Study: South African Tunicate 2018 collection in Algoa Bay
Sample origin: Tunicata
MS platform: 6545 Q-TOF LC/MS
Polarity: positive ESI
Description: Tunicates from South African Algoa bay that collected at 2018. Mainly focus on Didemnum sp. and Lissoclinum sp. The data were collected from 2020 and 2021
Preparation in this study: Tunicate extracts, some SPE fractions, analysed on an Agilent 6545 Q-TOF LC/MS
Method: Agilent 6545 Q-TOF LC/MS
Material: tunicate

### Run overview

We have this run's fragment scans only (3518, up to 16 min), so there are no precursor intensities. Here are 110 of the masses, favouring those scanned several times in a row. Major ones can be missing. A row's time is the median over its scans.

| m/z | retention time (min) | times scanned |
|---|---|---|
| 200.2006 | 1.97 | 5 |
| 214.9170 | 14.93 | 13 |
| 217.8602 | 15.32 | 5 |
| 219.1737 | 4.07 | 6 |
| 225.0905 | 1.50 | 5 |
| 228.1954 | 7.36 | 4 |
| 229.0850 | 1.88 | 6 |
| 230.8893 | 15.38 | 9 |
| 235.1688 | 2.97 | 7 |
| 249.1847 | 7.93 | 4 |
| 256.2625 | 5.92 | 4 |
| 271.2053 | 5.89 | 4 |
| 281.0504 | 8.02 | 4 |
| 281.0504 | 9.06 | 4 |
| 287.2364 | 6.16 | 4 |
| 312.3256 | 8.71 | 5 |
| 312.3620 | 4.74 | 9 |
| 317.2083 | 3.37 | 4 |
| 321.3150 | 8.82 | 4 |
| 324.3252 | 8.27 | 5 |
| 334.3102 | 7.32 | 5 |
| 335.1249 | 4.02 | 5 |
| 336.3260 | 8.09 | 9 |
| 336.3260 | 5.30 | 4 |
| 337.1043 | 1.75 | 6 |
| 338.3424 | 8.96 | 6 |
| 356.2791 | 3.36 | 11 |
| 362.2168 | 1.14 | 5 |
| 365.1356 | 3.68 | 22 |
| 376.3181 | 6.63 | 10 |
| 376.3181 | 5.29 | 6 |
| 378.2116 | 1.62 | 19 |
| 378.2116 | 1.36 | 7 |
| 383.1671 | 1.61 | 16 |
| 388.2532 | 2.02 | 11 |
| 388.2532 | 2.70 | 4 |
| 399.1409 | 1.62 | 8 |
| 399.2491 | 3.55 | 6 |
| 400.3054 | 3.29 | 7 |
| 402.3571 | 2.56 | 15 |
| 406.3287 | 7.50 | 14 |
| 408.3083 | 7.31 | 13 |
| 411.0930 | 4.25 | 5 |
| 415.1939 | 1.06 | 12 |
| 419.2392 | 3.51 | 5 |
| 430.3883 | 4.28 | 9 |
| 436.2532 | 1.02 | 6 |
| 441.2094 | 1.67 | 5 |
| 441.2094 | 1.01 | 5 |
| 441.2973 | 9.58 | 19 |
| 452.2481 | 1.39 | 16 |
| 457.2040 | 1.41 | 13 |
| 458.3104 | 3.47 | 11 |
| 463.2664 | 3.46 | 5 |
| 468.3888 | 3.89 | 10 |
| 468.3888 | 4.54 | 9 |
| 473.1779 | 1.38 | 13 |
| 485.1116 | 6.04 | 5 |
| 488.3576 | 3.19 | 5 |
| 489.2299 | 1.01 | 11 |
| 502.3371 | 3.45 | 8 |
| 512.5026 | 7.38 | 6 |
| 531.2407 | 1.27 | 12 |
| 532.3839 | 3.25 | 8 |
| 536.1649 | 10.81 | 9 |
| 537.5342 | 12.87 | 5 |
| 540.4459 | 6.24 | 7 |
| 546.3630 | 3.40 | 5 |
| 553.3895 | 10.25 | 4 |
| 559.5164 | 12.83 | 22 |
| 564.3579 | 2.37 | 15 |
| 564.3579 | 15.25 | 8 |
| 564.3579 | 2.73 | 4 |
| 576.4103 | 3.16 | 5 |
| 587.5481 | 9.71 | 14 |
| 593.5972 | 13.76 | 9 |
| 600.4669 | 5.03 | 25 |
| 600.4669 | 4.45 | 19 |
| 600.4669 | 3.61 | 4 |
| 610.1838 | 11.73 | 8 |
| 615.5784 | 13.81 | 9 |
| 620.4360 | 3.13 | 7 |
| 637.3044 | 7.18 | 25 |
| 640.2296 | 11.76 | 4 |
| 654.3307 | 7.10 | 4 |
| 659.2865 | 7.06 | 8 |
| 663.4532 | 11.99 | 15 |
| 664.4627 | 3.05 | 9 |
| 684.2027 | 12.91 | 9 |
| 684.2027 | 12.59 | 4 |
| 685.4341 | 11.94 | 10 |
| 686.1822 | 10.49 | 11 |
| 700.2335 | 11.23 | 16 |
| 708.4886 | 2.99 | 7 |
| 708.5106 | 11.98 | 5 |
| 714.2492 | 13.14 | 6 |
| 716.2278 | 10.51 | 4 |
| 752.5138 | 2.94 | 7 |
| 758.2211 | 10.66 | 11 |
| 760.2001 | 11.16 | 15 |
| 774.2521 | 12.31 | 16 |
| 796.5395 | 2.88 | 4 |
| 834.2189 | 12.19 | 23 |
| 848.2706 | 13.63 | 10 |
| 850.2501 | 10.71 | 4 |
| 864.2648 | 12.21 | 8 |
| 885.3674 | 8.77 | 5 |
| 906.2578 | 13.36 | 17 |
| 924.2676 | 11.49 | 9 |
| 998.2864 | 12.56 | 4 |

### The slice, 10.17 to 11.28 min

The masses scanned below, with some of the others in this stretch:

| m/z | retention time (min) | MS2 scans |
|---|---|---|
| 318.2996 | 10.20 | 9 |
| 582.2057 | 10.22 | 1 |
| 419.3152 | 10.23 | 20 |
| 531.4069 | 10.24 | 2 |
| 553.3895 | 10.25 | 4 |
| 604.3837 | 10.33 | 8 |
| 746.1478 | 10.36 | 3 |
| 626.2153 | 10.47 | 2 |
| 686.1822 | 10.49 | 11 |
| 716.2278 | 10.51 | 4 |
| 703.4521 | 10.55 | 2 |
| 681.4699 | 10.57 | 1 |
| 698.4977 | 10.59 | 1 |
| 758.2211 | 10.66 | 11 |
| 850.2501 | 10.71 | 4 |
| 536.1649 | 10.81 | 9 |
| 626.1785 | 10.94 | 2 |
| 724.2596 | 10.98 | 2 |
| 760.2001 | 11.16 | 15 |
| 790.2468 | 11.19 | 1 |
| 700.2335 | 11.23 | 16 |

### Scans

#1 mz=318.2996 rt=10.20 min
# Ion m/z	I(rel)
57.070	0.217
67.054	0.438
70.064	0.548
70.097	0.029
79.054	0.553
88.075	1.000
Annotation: Best ion formula, uncertain: C18H40NO3+.

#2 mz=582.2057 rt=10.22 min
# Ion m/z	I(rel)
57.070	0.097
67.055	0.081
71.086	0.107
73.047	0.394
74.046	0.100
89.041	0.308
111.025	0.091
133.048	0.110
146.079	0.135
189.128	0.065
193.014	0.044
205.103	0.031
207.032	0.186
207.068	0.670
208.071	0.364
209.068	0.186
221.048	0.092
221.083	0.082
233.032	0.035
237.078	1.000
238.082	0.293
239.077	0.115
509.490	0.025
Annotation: By mass alone: 71.086 C5H11+, 57.070 C4H9+. No confident formula. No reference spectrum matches.

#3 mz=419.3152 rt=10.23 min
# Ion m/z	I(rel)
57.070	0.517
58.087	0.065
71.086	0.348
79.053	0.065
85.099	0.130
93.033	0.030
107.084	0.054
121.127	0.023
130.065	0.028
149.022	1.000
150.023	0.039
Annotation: Composition C26H43O4+; not identified further. A better scan would help confirm this. Some main peaks are unassigned, so the spectrum may be mixed.

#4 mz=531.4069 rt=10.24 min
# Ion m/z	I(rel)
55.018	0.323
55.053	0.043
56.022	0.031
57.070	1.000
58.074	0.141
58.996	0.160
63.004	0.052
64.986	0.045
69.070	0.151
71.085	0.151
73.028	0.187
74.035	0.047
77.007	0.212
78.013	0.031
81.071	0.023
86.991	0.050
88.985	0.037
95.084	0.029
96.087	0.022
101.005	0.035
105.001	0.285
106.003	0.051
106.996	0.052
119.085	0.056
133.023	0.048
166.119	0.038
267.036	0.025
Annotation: Best ion formula, uncertain: C30H59O5S+.

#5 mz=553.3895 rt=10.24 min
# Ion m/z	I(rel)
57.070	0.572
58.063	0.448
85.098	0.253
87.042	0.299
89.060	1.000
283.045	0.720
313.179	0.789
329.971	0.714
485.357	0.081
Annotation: Best ion formula, uncertain: C33H54NaO5+. A better scan would help confirm this.

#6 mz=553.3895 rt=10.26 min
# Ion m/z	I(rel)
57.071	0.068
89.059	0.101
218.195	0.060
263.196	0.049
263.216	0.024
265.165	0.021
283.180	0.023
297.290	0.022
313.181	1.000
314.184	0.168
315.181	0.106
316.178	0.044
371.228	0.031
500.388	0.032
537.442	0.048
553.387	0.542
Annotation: Best ion formula, uncertain: C30H58NaO5S+.
Chance of each structure for C30H58O5S [M+Na]+:
Didodecyl 3,3'-sulphinylbispropionate, CCCCCCCCCCCCOC(=O)CC[S+]([O-])CCC(=O)OCCCCCCCCCCCC (20%)
other (80%)

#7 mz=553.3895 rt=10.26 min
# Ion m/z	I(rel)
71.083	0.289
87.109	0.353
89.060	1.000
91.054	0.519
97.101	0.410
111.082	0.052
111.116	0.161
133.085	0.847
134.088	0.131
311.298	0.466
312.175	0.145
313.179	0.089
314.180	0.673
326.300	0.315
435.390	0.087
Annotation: Best ion formula, uncertain: C33H54NaO5+. A better scan would help confirm this.

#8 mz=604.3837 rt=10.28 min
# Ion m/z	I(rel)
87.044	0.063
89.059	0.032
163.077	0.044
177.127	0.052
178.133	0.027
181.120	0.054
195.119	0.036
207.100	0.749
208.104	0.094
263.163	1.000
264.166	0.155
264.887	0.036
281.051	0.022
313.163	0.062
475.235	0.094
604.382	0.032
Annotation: Likely Cc1cc(CCC(=O)OCCOCCOCCOC(=O)CCc2cc(C)c(O)c(C(C)(C)C)c2)cc(C(C)(C)C)c1O or a close isomer (C34H50O8, [M+NH4]+). Class: Benzene and substituted derivatives. A better scan would help confirm this.
Chance of each structure for C34H50O8 [M+NH4]+:
Cc1cc(CCC(=O)OCCOCCOCCOC(=O)CCc2cc(C)c(O)c(C(C)(C)C)c2)cc(C(C)(C)C)c1O (35%)
other (65%)

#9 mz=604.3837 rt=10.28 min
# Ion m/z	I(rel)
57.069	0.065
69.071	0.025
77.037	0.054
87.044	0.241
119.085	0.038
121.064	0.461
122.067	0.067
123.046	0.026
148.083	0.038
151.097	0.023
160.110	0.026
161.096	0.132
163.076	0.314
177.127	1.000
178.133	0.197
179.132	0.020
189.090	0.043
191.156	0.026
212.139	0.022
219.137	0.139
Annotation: Likely Cc1cc(CCC(=O)OCCOCCOCCOC(=O)CCc2cc(C)c(O)c(C(C)(C)C)c2)cc(C(C)(C)C)c1O (C34H50O8, [M+NH4]+).
Chance of each structure for C34H50O8 [M+NH4]+:
Cc1cc(CCC(=O)OCCOCCOCCOC(=O)CCc2cc(C)c(O)c(C(C)(C)C)c2)cc(C(C)(C)C)c1O (71%)
Cc1cc(CCC(=O)OCCOCCOCCOC(=O)CCc2cc(C)c(O)c(C(C)(C)C)c2)cc(CC(C)C)c1O (3%)
other (26%)

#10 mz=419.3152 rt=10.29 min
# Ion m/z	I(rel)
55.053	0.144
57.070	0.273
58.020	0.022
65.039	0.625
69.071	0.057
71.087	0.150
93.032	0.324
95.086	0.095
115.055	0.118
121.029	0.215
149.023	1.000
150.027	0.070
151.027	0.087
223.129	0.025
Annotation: Tentatively Diisononyl phthalate, CC(C)CCCCCCOC(=O)c1ccccc1C(=O)OCCCCCCC(C)C or a related isomer (C26H42O4, [M+H]+).

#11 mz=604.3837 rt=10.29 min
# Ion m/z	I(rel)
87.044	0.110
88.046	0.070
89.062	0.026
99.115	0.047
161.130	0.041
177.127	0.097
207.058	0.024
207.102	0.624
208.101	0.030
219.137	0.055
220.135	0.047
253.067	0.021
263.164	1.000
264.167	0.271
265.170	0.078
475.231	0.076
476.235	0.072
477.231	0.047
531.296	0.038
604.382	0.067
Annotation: Likely Cc1cc(CCC(=O)OCCOCCOCCOC(=O)CCc2cc(C)c(O)c(C(C)(C)C)c2)cc(C(C)(C)C)c1O (C34H50O8, [M+NH4]+).
Chance of each structure for C34H50O8 [M+NH4]+:
Cc1cc(CCC(=O)OCCOCCOCCOC(=O)CCc2cc(C)c(O)c(C(C)(C)C)c2)cc(C(C)(C)C)c1O (72%)
Cc1cc(O)c(C(C)(C)C)cc1CCC(=O)OCCOCCOCCOC(=O)CCc1cc(C(C)(C)C)c(O)cc1C (5%)
other (23%)

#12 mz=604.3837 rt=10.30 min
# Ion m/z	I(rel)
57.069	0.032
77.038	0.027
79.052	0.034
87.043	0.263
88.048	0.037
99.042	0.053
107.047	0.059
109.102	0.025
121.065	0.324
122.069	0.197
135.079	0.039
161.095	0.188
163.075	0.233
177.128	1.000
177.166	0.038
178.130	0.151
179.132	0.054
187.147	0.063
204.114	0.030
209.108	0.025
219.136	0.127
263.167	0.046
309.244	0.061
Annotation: Likely Cc1cc(CCC(=O)OCCOCCOCCOC(=O)CCc2cc(C)c(O)c(C(C)(C)C)c2)cc(C(C)(C)C)c1O (C34H50O8, [M+NH4]+). Class: Benzene and substituted derivatives.
Chance of each structure for C34H50O8 [M+NH4]+:
Cc1cc(CCC(=O)OCCOCCOCCOC(=O)CCc2cc(C)c(O)c(C(C)(C)C)c2)cc(C(C)(C)C)c1O (70%)
Cc1cc(CCC(=O)OCCOCCOCCOC(=O)CCc2cc(C)c(O)c(C(C)(C)C)c2)cc(CC(C)C)c1O (3%)
other (27%)

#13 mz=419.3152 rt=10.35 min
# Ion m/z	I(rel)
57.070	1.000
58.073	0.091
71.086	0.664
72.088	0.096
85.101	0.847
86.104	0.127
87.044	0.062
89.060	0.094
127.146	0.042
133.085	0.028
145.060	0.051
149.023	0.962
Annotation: By mass alone: 89.060 C4H9O2+, 87.044 C4H7O2+, 85.101 C6H13+, 71.086 C5H11+, 57.070 C4H9+. Formula candidates: C26H43O4+ 0.87. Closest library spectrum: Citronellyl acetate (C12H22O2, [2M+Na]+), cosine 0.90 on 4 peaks; too weak to name it.

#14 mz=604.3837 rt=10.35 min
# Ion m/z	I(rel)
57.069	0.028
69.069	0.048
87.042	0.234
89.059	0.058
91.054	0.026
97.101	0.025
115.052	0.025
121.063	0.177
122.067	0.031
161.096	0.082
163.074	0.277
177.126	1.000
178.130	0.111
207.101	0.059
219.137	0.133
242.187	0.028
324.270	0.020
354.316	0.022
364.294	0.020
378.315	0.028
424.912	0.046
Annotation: Tentatively Cc1cc(CCC(=O)OCCOCCOCCOC(=O)CCc2cc(C)c(O)c(C(C)(C)C)c2)cc(C(C)(C)C)c1O (C34H50O8, [M+NH4]+). A better scan would help confirm this.
Chance of each structure for C34H50O8 [M+NH4]+:
Cc1cc(CCC(=O)OCCOCCOCCOC(=O)CCc2cc(C)c(O)c(C(C)(C)C)c2)cc(C(C)(C)C)c1O (65%)
Cc1cc(O)c(C(C)(C)C)cc1CCC(=O)OCCOCCOCCOC(=O)CCc1cc(C(C)(C)C)c(O)cc1C (3%)
CCCCc1cc(CCC(=O)OCCOCCOCCOC(=O)CCc2cc(C)c(O)c(CCCC)c2)cc(C)c1O (3%)
other (29%)

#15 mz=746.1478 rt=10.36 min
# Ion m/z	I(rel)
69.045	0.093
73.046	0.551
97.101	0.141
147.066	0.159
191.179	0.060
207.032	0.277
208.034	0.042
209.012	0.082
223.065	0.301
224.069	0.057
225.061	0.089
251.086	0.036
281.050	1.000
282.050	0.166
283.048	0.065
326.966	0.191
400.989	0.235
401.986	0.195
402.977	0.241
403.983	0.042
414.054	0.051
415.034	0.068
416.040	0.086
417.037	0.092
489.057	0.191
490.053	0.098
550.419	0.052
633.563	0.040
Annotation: By mass alone: 97.101 C7H13+, 69.045 C3H5N2+. No confident formula. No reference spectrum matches.

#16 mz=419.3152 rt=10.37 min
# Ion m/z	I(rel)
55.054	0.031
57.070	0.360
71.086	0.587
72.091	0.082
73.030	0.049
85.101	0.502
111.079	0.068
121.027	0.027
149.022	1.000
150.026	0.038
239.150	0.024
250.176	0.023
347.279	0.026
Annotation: Likely formula C26H42O4 ([M+H]+, ion C26H43O4+). A better scan would help confirm this.
Chance of each structure for C26H42O4 [M+H]+:
Diisononyl phthalate, CC(C)CCCCCCOC(=O)c1ccccc1C(=O)OCCCCCCC(C)C (26%)
Octyl decyl phthalate, CCCCCCCCCCOC(=O)c1ccccc1C(=O)OCCCCCCCC (5%)
Bis(3,5,5-trimethylhexyl) phthalate, CC(CCOC(=O)c1ccccc1C(=O)OCCC(C)CC(C)(C)C)CC(C)(C)C (5%)
Dinonyl phthalate, CCCCCCCCCOC(=O)c1ccccc1C(=O)OCCCCCCCCC (4%)
other (60%)

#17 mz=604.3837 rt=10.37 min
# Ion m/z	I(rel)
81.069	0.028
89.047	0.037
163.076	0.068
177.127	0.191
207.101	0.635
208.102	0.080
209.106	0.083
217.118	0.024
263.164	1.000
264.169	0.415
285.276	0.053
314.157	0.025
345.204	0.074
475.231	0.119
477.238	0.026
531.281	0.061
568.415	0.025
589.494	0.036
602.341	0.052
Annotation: Likely Cc1cc(CCC(=O)OCCOCCOCCOC(=O)CCc2cc(C)c(O)c(C(C)(C)C)c2)cc(C(C)(C)C)c1O (C34H50O8, [M+NH4]+). Class: Benzene and substituted derivatives.
Chance of each structure for C34H50O8 [M+NH4]+:
Cc1cc(CCC(=O)OCCOCCOCCOC(=O)CCc2cc(C)c(O)c(C(C)(C)C)c2)cc(C(C)(C)C)c1O (72%)
Cc1cc(O)c(C(C)(C)C)cc1CCC(=O)OCCOCCOCCOC(=O)CCc1cc(C(C)(C)C)c(O)cc1C (5%)
other (23%)

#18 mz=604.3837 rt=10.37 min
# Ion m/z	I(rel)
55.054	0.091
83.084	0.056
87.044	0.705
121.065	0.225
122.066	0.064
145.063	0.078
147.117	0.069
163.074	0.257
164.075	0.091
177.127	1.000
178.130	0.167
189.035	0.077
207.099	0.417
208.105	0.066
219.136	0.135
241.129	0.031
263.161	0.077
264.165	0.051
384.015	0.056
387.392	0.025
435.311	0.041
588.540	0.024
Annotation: Tentatively Cc1cc(CCC(=O)OCCOCCOCCOC(=O)CCc2cc(C)c(O)c(C(C)(C)C)c2)cc(C(C)(C)C)c1O (C34H50O8, [M+NH4]+). Class: Benzene and substituted derivatives. A better scan would help confirm this.
Chance of each structure for C34H50O8 [M+NH4]+:
Cc1cc(CCC(=O)OCCOCCOCCOC(=O)CCc2cc(C)c(O)c(C(C)(C)C)c2)cc(C(C)(C)C)c1O (69%)
Cc1cc(O)c(C(C)(C)C)cc1CCC(=O)OCCOCCOCCOC(=O)CCc1cc(C(C)(C)C)c(O)cc1C (4%)
other (27%)

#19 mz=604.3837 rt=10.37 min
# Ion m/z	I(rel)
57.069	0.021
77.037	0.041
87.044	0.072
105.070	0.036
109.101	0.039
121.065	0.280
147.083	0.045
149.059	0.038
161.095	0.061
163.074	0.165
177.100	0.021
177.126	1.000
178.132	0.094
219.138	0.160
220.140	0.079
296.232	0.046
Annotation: Likely Cc1cc(CCC(=O)OCCOCCOCCOC(=O)CCc2cc(C)c(O)c(C(C)(C)C)c2)cc(C(C)(C)C)c1O (C34H50O8, [M+NH4]+).
Chance of each structure for C34H50O8 [M+NH4]+:
Cc1cc(CCC(=O)OCCOCCOCCOC(=O)CCc2cc(C)c(O)c(C(C)(C)C)c2)cc(C(C)(C)C)c1O (70%)
Cc1cc(CCC(=O)OCCOCCOCCOC(=O)CCc2cc(C)c(O)c(C(C)(C)C)c2)cc(CC(C)C)c1O (3%)
other (27%)

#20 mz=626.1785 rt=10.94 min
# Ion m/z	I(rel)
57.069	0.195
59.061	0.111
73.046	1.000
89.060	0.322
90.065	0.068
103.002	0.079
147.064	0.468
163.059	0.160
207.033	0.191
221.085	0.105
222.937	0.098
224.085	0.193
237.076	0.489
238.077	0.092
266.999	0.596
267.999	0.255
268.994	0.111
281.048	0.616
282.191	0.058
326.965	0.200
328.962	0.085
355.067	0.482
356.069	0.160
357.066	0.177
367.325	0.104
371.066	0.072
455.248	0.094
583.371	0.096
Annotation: By mass alone: 89.060 C4H9O2+, 59.061 C2H7N2+, 57.069 C4H9+. No confident formula. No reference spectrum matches.

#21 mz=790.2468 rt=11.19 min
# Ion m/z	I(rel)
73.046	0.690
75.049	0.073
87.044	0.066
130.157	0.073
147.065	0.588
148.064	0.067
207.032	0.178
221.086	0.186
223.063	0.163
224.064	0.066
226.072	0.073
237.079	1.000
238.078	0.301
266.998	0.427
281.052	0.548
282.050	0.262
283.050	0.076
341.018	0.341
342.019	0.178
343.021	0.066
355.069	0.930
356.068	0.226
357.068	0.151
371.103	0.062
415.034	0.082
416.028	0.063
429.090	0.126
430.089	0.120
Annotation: By mass alone: 87.044 C4H7O2+. No confident formula. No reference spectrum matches.

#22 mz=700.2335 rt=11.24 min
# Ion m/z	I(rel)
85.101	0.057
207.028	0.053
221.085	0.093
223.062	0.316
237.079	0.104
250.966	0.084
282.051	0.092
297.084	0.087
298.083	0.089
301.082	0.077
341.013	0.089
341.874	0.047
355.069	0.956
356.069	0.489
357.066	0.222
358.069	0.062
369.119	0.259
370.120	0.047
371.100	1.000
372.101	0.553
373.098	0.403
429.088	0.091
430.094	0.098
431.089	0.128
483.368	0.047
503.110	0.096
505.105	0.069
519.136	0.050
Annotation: Reads as siloxane background ion. A better scan would help confirm this.

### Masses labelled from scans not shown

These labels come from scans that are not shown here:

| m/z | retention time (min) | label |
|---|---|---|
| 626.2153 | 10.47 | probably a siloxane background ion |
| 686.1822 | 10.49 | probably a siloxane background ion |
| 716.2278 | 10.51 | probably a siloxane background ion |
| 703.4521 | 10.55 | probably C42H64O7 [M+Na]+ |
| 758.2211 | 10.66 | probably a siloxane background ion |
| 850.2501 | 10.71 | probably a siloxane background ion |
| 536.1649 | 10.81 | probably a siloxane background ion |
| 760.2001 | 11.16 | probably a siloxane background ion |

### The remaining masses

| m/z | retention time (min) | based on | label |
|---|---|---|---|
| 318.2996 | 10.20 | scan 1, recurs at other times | tentatively C18H40NO3+ (perhaps background, or a peak's tail) |
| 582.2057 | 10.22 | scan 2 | no label |
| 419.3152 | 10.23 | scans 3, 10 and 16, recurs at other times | tentatively Diisononyl phthalate or an isomer, C26H42O4 [M+H]+, usually a lab contaminant (perhaps background, or a peak's tail) |
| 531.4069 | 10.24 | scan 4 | tentatively C30H59O5S+ |
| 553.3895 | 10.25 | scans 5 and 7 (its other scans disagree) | tentatively C33H54NaO5+ |
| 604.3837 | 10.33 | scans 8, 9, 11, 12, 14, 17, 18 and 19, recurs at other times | likely Cc1cc(CCC(=O)OCCOCCOCCOC(=O)CCc2cc(C)c(O)c(C(C)(C)C)c2)cc(C(C)(C)C)c1O or an isomer, C34H50O8 [M+NH4]+, usually a lab contaminant (perhaps background, or a peak's tail) |
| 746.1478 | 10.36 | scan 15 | no label |
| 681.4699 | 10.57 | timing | probably [M+H]+ of the molecule that gives 703.4521 (C42H64O7) |
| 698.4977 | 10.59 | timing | probably [M+NH4]+ of the molecule that gives 703.4521 (C42H64O7) |
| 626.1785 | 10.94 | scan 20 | no label |
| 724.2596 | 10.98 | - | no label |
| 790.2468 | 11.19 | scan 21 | no label |
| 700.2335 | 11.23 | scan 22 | probably a siloxane background ion |

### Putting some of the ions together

- At 10.55 min, 3 masses probably come from one molecule, C42H64O7: 703.4521 [M+Na]+, 681.4699 [M+H]+ and 698.4977 [M+NH4]+.